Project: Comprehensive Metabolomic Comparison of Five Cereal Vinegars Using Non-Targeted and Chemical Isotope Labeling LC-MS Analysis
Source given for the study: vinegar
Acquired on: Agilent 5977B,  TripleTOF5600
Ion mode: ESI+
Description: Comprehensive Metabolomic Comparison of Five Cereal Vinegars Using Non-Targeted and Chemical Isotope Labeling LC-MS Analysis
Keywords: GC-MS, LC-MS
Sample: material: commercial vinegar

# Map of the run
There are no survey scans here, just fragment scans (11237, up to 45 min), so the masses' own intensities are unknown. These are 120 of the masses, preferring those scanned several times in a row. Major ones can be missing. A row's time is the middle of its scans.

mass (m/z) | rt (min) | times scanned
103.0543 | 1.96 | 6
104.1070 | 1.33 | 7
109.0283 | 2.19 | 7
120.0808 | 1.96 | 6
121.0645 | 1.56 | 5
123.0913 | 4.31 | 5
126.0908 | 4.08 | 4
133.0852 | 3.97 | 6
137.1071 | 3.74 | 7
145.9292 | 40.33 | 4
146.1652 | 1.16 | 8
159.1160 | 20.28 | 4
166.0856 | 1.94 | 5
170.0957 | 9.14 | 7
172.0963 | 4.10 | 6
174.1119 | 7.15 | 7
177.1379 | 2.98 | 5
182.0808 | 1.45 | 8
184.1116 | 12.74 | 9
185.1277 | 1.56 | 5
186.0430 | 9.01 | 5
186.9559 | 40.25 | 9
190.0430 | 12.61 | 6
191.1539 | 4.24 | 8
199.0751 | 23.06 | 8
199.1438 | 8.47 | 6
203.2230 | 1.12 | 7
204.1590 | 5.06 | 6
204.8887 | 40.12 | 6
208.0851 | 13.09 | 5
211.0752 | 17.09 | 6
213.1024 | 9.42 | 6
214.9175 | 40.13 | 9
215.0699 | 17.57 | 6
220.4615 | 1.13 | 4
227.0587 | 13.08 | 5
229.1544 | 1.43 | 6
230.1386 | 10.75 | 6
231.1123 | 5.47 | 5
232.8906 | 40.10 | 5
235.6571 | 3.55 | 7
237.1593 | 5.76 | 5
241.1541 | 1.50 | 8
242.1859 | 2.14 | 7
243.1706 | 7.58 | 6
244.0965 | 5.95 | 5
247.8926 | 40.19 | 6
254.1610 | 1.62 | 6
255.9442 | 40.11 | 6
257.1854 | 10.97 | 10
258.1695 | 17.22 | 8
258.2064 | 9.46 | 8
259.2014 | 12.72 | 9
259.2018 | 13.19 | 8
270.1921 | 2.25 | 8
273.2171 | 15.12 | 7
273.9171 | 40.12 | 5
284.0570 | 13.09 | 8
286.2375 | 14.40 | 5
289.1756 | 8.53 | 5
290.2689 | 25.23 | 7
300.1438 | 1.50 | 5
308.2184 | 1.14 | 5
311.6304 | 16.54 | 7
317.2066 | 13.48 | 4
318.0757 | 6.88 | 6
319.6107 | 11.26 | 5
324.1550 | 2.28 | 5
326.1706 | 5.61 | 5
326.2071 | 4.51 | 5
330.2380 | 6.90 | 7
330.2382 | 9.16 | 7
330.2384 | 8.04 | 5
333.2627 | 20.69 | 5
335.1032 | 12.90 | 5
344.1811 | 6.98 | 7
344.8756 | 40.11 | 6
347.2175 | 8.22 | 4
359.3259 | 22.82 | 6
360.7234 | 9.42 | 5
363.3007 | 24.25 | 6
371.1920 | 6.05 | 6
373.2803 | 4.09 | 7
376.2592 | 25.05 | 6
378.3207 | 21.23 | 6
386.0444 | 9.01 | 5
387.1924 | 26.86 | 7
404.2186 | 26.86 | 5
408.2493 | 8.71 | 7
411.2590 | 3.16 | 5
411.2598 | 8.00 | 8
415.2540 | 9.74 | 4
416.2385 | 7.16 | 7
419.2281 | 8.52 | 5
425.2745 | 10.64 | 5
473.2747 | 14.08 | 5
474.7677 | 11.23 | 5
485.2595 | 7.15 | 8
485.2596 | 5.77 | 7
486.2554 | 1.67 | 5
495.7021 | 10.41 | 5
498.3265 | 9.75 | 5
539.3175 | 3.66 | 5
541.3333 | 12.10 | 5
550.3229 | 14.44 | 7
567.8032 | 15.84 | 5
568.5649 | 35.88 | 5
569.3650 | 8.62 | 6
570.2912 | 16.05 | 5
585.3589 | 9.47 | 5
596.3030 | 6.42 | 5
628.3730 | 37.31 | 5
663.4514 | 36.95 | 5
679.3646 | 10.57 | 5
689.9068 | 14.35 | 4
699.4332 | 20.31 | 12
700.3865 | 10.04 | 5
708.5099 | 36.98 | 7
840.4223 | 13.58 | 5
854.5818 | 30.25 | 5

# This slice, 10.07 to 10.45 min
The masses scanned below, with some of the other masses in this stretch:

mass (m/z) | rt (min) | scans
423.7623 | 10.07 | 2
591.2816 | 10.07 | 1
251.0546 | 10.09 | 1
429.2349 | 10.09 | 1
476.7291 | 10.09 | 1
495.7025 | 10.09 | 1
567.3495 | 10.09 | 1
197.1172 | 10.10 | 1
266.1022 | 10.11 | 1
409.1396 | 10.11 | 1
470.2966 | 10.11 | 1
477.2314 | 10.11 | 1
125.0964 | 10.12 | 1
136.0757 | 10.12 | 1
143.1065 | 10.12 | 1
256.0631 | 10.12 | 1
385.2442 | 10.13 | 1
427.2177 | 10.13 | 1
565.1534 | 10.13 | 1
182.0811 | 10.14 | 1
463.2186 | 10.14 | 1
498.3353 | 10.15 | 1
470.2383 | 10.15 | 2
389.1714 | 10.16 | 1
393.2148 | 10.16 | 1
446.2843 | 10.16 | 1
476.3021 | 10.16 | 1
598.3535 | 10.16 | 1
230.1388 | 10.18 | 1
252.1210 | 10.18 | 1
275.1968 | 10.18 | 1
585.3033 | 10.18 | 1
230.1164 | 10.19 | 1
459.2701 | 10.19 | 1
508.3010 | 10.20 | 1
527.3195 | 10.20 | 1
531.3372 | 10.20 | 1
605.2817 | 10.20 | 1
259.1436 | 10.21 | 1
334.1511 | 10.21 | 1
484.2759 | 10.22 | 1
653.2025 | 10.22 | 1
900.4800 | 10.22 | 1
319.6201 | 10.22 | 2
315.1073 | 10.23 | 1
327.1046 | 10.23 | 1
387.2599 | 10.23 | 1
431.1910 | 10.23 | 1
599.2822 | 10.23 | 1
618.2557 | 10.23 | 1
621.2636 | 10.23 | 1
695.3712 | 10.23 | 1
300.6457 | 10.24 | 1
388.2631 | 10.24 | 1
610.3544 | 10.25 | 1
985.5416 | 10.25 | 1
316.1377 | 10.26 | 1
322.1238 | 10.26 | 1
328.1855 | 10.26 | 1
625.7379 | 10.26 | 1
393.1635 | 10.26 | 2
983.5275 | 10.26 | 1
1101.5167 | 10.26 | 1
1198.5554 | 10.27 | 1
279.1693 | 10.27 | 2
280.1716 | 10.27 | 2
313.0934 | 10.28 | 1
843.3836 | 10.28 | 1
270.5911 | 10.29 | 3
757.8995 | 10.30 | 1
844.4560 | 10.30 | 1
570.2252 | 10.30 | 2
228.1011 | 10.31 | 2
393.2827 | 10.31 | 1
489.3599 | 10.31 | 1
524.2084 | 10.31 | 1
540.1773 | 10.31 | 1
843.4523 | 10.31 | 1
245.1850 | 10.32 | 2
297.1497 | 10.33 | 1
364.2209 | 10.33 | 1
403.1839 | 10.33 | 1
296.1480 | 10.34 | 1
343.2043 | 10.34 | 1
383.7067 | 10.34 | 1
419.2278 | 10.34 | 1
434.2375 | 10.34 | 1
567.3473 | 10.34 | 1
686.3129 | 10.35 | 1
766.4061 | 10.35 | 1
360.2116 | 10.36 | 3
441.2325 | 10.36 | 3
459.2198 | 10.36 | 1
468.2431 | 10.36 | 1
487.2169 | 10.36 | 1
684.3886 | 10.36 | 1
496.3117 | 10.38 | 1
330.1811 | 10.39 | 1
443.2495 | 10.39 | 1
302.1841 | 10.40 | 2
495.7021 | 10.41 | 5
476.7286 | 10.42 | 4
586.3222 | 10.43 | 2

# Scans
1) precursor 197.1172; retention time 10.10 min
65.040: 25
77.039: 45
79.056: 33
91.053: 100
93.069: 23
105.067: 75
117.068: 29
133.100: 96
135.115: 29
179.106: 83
Ion formula C11H17O3+; adduct and structure open. This scan alone may not settle the call.

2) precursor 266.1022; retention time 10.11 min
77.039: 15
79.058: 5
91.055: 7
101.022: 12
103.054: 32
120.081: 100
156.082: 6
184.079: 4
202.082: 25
Tentatively N-succinyl-phenylalanine, O=C(O)CCC(=O)NC(Cc1ccccc1)C(=O)O (C13H15NO5, [M+H]+). (p = 0.67). Class: Carboxylic acids and derivatives.
Peak assignments: m/z 77.039 C6H5+ | m/z 91.055 C7H7+ | m/z 103.054 C8H7+ | m/z 120.081 C8H10N+ | m/z 156.082 C11H10N+
Chance of each structure for C13H15NO5 [M+H]+: 67% N-succinyl-phenylalanine, O=C(O)CCC(=O)NC(Cc1ccccc1)C(=O)O | 33% not listed

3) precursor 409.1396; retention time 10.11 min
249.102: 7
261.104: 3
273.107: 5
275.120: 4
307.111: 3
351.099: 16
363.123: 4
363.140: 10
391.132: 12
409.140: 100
Mass differences fit H2O to 391.132. No confident formula. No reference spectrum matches.

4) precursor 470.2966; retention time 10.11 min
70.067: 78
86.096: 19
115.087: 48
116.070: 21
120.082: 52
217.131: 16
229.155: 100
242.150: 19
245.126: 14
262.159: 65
Fragments with one fitting formula: 116.070 C5H10NO2+, 115.087 C5H11N2O+, 86.096 C5H12N+. No confident formula. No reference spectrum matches.

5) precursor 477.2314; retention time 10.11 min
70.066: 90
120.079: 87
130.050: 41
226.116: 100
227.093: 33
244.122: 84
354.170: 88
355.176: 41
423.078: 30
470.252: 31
Fragments with one fitting formula: 130.050 C5H8NO3+, 70.066 C4H8N+. No confident formula. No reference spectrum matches.

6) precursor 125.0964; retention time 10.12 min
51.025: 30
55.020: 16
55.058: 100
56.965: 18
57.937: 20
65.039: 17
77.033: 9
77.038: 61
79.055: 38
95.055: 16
Ion formula C8H13O+; adduct and structure open. Another ion of the same compound would help confirm this. Some main peaks are unassigned, so the spectrum may be mixed.

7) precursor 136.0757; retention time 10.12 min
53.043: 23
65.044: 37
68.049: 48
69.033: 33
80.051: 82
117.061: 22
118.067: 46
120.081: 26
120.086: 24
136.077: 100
Ion formula C8H10NO+; adduct and structure open. Possibly formed in the source.

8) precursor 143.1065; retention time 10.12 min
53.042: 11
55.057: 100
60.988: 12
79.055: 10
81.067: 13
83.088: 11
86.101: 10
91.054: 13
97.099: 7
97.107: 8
C8H15O2+; most likely C8H14O2 as [M+H]+. No structure assigned. Some main peaks are unassigned, so the spectrum may be mixed.

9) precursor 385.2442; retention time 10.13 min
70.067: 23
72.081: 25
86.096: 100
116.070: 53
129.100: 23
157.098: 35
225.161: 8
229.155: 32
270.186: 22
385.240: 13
C18H33N4O5+; most likely C18H32N4O5 as [M+H]+. No structure assigned. (p = 0.98).
Peak assignments: m/z 72.081 C4H10N+ | m/z 86.096 C5H12N+ | m/z 116.070 C5H10NO2+ | m/z 157.098 C7H13N2O2+ | m/z 225.161 C12H21N2O2+ | m/z 229.155 C11H21N2O3+ | m/z 270.186 C16H22N4+•

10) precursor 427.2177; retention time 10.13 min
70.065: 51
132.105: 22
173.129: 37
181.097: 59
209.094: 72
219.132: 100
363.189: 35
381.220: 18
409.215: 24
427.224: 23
C19H31N4O7+; most likely C19H30N4O7 as [M+H]+. No structure assigned. (p = 0.82).
Peak assignments: m/z 70.065 C4H8N+ | m/z 173.129 C8H17N2O2+ | m/z 181.097 C9H13N2O2+ | m/z 209.094 C10H13N2O3+ | m/z 363.189 C14H27N4O7+ | m/z 427.224 C19H31N4O7+ (precursor)
Chance of each structure for C19H30N4O7 [M+H]+: 10% CC(C)CC(NC(=O)C(CO)NC(=O)C1CCCN1C(=O)C1CCC(=O)N1)C(=O)O (in silico) | 4% CC(C)CC(NC(=O)C1CCCN1C(=O)C1CCC(=O)N1)C(=O)NC(CO)C(=O)O (in silico) | 3% CC(C)C(NC(=O)C1CCCN1C(=O)C1CCC(=O)N1)C(=O)NC(C(=O)O)C(C)O (in silico) | 83% not listed

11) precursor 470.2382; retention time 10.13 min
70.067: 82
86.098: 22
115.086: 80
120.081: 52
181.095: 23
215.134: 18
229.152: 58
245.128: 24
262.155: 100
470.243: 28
Fragments with one fitting formula: 120.081 C8H10N+, 115.086 C5H11N2O+. No confident formula. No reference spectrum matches.

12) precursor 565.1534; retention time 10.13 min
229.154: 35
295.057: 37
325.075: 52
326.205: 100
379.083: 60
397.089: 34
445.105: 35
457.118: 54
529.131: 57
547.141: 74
C26H29O14+; most likely C26H28O14 as [M+H]+. No structure assigned.

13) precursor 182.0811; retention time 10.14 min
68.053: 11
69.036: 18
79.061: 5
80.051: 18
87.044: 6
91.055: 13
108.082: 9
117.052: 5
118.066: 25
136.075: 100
Mass differences fit CH2O2 to 136.075, CH2O2 + H2O to 118.066. Ranked ion formulas (unconfirmed): C9H12NO3+ 0.91. The first would be C9H11NO3 as [M+H]+. Assuming C9H12NO3+: peaks explained: 136.075 C8H10NO+, 118.066 C8H8N+, 108.082 C7H10N+, 91.055 C7H7+, 87.044 C4H7O2+. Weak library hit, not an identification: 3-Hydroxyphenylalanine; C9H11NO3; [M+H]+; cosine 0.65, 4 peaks.

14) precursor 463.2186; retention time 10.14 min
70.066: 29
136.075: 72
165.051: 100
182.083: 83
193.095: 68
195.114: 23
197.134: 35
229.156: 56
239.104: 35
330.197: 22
Fragments with one fitting formula: 70.066 C4H8N+. No confident formula. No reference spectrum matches.

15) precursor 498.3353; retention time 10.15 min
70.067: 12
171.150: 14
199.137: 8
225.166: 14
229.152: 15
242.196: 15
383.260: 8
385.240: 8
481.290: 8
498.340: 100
No confident formula. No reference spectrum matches.

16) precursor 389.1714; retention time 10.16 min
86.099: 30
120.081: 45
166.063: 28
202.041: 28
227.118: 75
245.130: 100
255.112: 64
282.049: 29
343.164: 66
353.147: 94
Mass differences fit C6H10O5 to 227.118. Fragments with one fitting formula: 120.081 C8H10N+. No confident formula. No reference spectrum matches.

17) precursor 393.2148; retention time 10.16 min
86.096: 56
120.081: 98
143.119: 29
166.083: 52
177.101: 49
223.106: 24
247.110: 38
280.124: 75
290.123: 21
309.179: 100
Fragments with one fitting formula: 143.119 C7H15N2O+, 120.081 C8H10N+, 86.096 C5H12N+. No confident formula. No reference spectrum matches.

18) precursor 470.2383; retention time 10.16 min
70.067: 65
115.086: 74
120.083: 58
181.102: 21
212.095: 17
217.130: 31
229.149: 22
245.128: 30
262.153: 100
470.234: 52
Fragments with one fitting formula: 115.086 C5H11N2O+. No confident formula. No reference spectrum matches.

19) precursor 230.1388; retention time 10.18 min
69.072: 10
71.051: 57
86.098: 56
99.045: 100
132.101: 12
Ion formula probably C11H20NO4+. Another ion of the same compound would help confirm this.

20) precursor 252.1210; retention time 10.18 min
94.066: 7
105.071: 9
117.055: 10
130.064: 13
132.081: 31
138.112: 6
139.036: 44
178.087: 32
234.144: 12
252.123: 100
Ion formula probably C13H18NO4+.

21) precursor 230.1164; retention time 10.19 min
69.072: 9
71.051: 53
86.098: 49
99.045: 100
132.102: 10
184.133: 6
Ion formula probably C14H16NO2+.

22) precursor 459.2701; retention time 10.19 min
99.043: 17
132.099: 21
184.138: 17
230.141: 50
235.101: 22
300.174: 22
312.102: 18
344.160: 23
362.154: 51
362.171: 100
Ion formula probably C22H39N2O8+. Another ion of the same compound would help confirm this. (p = 0.57).
Peak assignments: m/z 99.043 C5H7O2+ | m/z 230.141 C11H20NO4+ | m/z 300.174 C19H24O3+• | m/z 344.160 C15H24N2O7+•

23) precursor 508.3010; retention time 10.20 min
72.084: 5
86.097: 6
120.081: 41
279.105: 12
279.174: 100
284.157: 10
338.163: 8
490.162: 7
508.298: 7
Fragments with one fitting formula: 120.081 C8H10N+, 86.097 C5H12N+. No confident formula. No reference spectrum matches.

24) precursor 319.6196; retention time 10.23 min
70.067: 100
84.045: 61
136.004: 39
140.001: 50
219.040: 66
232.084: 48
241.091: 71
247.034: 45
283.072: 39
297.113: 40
Fragments with one fitting formula: 84.045 C4H6NO+. No confident formula. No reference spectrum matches.

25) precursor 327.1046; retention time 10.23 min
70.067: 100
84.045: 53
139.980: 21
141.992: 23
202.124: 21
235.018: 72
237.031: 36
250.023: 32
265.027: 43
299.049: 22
Fragments with one fitting formula: 84.045 C4H6NO+. No confident formula. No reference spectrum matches.

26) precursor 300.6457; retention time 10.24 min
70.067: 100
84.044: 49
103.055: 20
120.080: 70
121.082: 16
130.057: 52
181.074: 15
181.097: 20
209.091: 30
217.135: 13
Fragments with one fitting formula: 84.044 C4H6NO+. No confident formula. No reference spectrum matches.

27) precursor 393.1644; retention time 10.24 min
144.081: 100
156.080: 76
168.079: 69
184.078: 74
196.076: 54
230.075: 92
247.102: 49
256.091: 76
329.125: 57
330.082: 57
Ion formula probably C19H25N2O7+. This scan alone may not settle the call.

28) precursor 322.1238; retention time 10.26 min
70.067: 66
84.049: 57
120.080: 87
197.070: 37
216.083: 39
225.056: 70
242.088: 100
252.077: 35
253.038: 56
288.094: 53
Fragments with one fitting formula: 120.080 C8H10N+. No confident formula. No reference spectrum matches.

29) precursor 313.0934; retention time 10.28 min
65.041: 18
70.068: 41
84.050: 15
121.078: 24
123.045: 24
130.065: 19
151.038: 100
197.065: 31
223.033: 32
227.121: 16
Fragments with one fitting formula: 130.065 C9H8N+, 123.045 C7H7O2+. No confident formula. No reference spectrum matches.

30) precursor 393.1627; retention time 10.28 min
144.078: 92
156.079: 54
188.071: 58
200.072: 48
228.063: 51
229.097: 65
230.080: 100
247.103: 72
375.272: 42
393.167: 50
No confident formula. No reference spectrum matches.

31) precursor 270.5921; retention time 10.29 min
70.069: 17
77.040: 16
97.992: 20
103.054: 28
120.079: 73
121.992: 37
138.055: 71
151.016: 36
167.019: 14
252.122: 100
No confident formula. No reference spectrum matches.

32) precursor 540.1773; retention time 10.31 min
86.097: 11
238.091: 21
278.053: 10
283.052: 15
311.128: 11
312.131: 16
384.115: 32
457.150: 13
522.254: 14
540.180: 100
Fragments with one fitting formula: 86.097 C5H12N+. No confident formula. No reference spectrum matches.

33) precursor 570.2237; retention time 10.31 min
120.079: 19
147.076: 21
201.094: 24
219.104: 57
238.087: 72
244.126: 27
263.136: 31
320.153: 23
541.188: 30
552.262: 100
Fragments with one fitting formula: 147.076 C5H11N2O3+. No confident formula. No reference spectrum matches.

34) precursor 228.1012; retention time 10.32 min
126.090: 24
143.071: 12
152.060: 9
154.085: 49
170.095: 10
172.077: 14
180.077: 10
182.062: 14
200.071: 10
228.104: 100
Ion formula C14H14NO2+; adduct and structure open. This scan alone may not settle the call.

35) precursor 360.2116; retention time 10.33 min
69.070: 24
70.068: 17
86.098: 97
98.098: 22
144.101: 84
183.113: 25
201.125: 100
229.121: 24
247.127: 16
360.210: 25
Ion formula probably C16H30N3O6+. This scan alone may not settle the call.

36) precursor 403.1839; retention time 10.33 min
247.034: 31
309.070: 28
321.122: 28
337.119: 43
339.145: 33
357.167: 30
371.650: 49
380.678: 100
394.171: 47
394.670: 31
Ion formula probably C16H27N4O8+. This spectrum alone may not be enough to confirm it.

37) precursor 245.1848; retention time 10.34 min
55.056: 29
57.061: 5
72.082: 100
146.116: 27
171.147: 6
C12H25N2O3+; most likely C12H24N2O3 as [M+H]+. No structure assigned. (p = 0.86). Class: Carboxylic acids and derivatives. This scan alone may not settle the call.
Peak assignments: m/z 72.082 C4H10N+

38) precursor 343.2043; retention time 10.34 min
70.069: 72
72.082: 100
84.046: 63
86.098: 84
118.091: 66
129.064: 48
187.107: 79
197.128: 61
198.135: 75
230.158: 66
No confident formula. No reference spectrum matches.

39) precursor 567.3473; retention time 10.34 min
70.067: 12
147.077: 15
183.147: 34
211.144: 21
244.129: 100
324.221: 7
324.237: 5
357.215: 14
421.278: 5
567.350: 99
C27H47N6O7+; most likely C27H46N6O7 as [M+H]+. No structure assigned. (p = 0.99).
Peak assignments: m/z 147.077 C5H11N2O3+ | m/z 211.144 C11H19N2O2+ | m/z 244.129 C10H18N3O4+ | m/z 357.215 C16H29N4O5+ | m/z 421.278 C17H37N6O6+ | m/z 567.350 C27H47N6O7+ (precursor)
Chance of each structure for C27H46N6O7 [M+H]+: 9% CCC(C)C(NC(=O)C1CCCN1)C(=O)NC(CC(C)C)C(=O)N1CCCC1C(=O)NC(CCC(N)=O)C(=O)O (in silico) | 3% CC(C)CC(N)C(=O)N1CCCC1C(=O)NC(CC(C)C)C(=O)N1CCCC1C(=O)NC(CCC(N)=O)C(=O)O (in silico) | 88% not listed

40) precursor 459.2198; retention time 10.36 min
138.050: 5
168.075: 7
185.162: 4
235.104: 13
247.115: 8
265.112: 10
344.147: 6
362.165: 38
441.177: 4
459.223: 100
Ion formula C21H32N4NaO6+; adduct and structure open. Another ion of the same compound would help confirm this.

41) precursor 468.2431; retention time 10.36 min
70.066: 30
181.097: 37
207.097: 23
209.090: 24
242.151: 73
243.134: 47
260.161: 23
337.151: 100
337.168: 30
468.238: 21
C21H34N5O7+; most likely C21H33N5O7 as [M+H]+. No structure assigned. (p = 0.90).
Peak assignments: m/z 70.066 C4H8N+ | m/z 181.097 C9H13N2O2+ | m/z 242.151 C11H20N3O3+ | m/z 243.134 C11H19N2O4+ | m/z 260.161 C11H22N3O4+ | m/z 337.151 C15H21N4O5+ | m/z 337.168 C19H21N4O2+

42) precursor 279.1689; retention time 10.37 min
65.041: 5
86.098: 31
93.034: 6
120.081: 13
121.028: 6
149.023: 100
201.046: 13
C15H23N2O3+; most likely C15H22N2O3 as [M+H]+. No structure assigned. (p = 0.99). Class: Carboxylic acids and derivatives.
Peak assignments: m/z 93.034 C6H5O+ | m/z 120.081 C8H10N+ | m/z 121.028 C7H5O2+ | m/z 149.023 C8H5O3+
Chance of each structure for C15H22N2O3 [M+H]+: 5% H-Leu-Phe-OH, CC(C)CC(N)C(=O)NC(Cc1ccccc1)C(=O)O | 5% H-Phe-Leu-OH, CC(C)CC(NC(=O)C(N)Cc1ccccc1)C(=O)O | 90% not listed

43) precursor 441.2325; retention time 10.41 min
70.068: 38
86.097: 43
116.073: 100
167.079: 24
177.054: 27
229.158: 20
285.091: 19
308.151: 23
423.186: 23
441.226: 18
C20H33N4O7+; most likely C20H32N4O7 as [M+H]+. No structure assigned.

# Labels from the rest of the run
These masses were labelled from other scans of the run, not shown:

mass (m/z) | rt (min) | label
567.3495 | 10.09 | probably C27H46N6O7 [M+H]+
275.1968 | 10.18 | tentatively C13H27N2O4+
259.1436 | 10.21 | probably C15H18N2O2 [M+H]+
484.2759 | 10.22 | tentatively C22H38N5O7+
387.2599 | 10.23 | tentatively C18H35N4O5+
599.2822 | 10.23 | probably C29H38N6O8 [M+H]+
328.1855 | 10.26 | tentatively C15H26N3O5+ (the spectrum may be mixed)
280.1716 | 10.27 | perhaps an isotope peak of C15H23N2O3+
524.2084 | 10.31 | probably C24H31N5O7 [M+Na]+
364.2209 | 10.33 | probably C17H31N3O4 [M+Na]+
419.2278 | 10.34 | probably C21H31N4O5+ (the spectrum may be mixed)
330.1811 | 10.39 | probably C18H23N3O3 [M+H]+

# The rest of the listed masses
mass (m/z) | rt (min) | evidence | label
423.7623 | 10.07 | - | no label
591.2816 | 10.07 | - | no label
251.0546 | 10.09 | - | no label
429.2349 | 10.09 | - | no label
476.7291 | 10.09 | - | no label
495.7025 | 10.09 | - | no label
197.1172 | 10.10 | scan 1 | probably C11H17O3+
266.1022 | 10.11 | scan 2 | tentatively N-succinyl-phenylalanine, C13H15NO5 [M+H]+
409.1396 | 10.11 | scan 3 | no label
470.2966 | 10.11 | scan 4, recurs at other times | no label (perhaps background, or a peak's tail)
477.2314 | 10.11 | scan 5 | no label
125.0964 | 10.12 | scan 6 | probably C8H13O+ (the spectrum may be mixed)
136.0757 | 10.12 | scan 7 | probably C8H10NO+
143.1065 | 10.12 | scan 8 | probably C8H14O2 [M+H]+ (the spectrum may be mixed)
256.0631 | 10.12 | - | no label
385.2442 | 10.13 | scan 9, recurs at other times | probably C18H32N4O5 [M+H]+ (perhaps background, or a peak's tail)
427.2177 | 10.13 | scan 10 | probably C19H30N4O7 [M+H]+
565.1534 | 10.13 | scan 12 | probably C26H28O14 [M+H]+
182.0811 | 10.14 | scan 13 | no label
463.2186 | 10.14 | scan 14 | no label
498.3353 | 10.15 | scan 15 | no label
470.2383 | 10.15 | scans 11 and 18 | no label
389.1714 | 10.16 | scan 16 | no label
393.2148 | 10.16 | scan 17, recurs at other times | no label (perhaps background, or a peak's tail)
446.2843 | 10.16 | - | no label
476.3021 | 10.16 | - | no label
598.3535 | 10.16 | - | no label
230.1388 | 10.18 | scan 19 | tentatively C11H20NO4+
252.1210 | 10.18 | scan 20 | tentatively C13H18NO4+
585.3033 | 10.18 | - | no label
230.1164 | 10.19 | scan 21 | tentatively C14H16NO2+
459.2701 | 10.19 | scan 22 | tentatively C22H39N2O8+
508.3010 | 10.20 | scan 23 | no label
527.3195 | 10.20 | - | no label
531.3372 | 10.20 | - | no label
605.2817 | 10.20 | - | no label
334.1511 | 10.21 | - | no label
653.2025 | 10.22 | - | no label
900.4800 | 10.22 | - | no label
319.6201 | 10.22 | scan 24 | no label
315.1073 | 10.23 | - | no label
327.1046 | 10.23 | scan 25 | no label
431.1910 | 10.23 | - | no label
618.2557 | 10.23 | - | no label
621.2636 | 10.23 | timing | probably [M+Na]+ of the molecule that gives 599.2822 (C29H38N6O8)
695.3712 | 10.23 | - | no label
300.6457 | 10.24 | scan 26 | no label
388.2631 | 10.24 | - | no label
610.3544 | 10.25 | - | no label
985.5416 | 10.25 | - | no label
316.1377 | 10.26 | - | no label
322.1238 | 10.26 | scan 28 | no label
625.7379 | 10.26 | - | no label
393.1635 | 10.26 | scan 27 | tentatively C19H25N2O7+
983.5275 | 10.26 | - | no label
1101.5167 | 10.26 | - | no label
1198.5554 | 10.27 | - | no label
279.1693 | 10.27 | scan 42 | probably C15H22N2O3 [M+H]+
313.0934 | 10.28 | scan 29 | no label
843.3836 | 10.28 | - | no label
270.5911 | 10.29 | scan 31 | no label
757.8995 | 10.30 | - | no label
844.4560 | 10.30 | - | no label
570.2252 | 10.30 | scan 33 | no label
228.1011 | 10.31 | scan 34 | probably C14H14NO2+
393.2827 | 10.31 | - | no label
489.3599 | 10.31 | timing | probably [2M+H]+ of the molecule that gives 245.1850 (C12H24N2O3)
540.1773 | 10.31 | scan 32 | no label
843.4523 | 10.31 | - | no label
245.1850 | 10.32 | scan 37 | probably C12H24N2O3 [M+H]+
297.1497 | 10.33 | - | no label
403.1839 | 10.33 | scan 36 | tentatively C16H27N4O8+
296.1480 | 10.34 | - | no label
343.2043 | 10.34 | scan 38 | no label
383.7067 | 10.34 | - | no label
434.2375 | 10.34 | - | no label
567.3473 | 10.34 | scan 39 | probably C27H46N6O7 [M+H]+
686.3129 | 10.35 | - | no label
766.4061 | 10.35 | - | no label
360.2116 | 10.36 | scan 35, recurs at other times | tentatively C16H30N3O6+ (perhaps background, or a peak's tail)
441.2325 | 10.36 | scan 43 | probably C20H32N4O7 [M+H]+
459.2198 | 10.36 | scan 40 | probably C21H32N4NaO6+
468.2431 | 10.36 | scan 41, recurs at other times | probably C21H33N5O7 [M+H]+ (perhaps background, or a peak's tail)
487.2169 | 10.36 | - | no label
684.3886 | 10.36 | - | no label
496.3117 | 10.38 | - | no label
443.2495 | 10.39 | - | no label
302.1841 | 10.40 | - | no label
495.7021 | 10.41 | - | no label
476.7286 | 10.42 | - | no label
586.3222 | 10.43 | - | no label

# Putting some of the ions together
- At 10.23 min, 2 masses probably come from one molecule, C29H38N6O8: 599.2822 [M+H]+ and 621.2636 [M+Na]+.
- At 10.32 min, 2 masses probably come from one molecule, C12H24N2O3: 245.1850 [M+H]+ and 489.3599 [2M+H]+.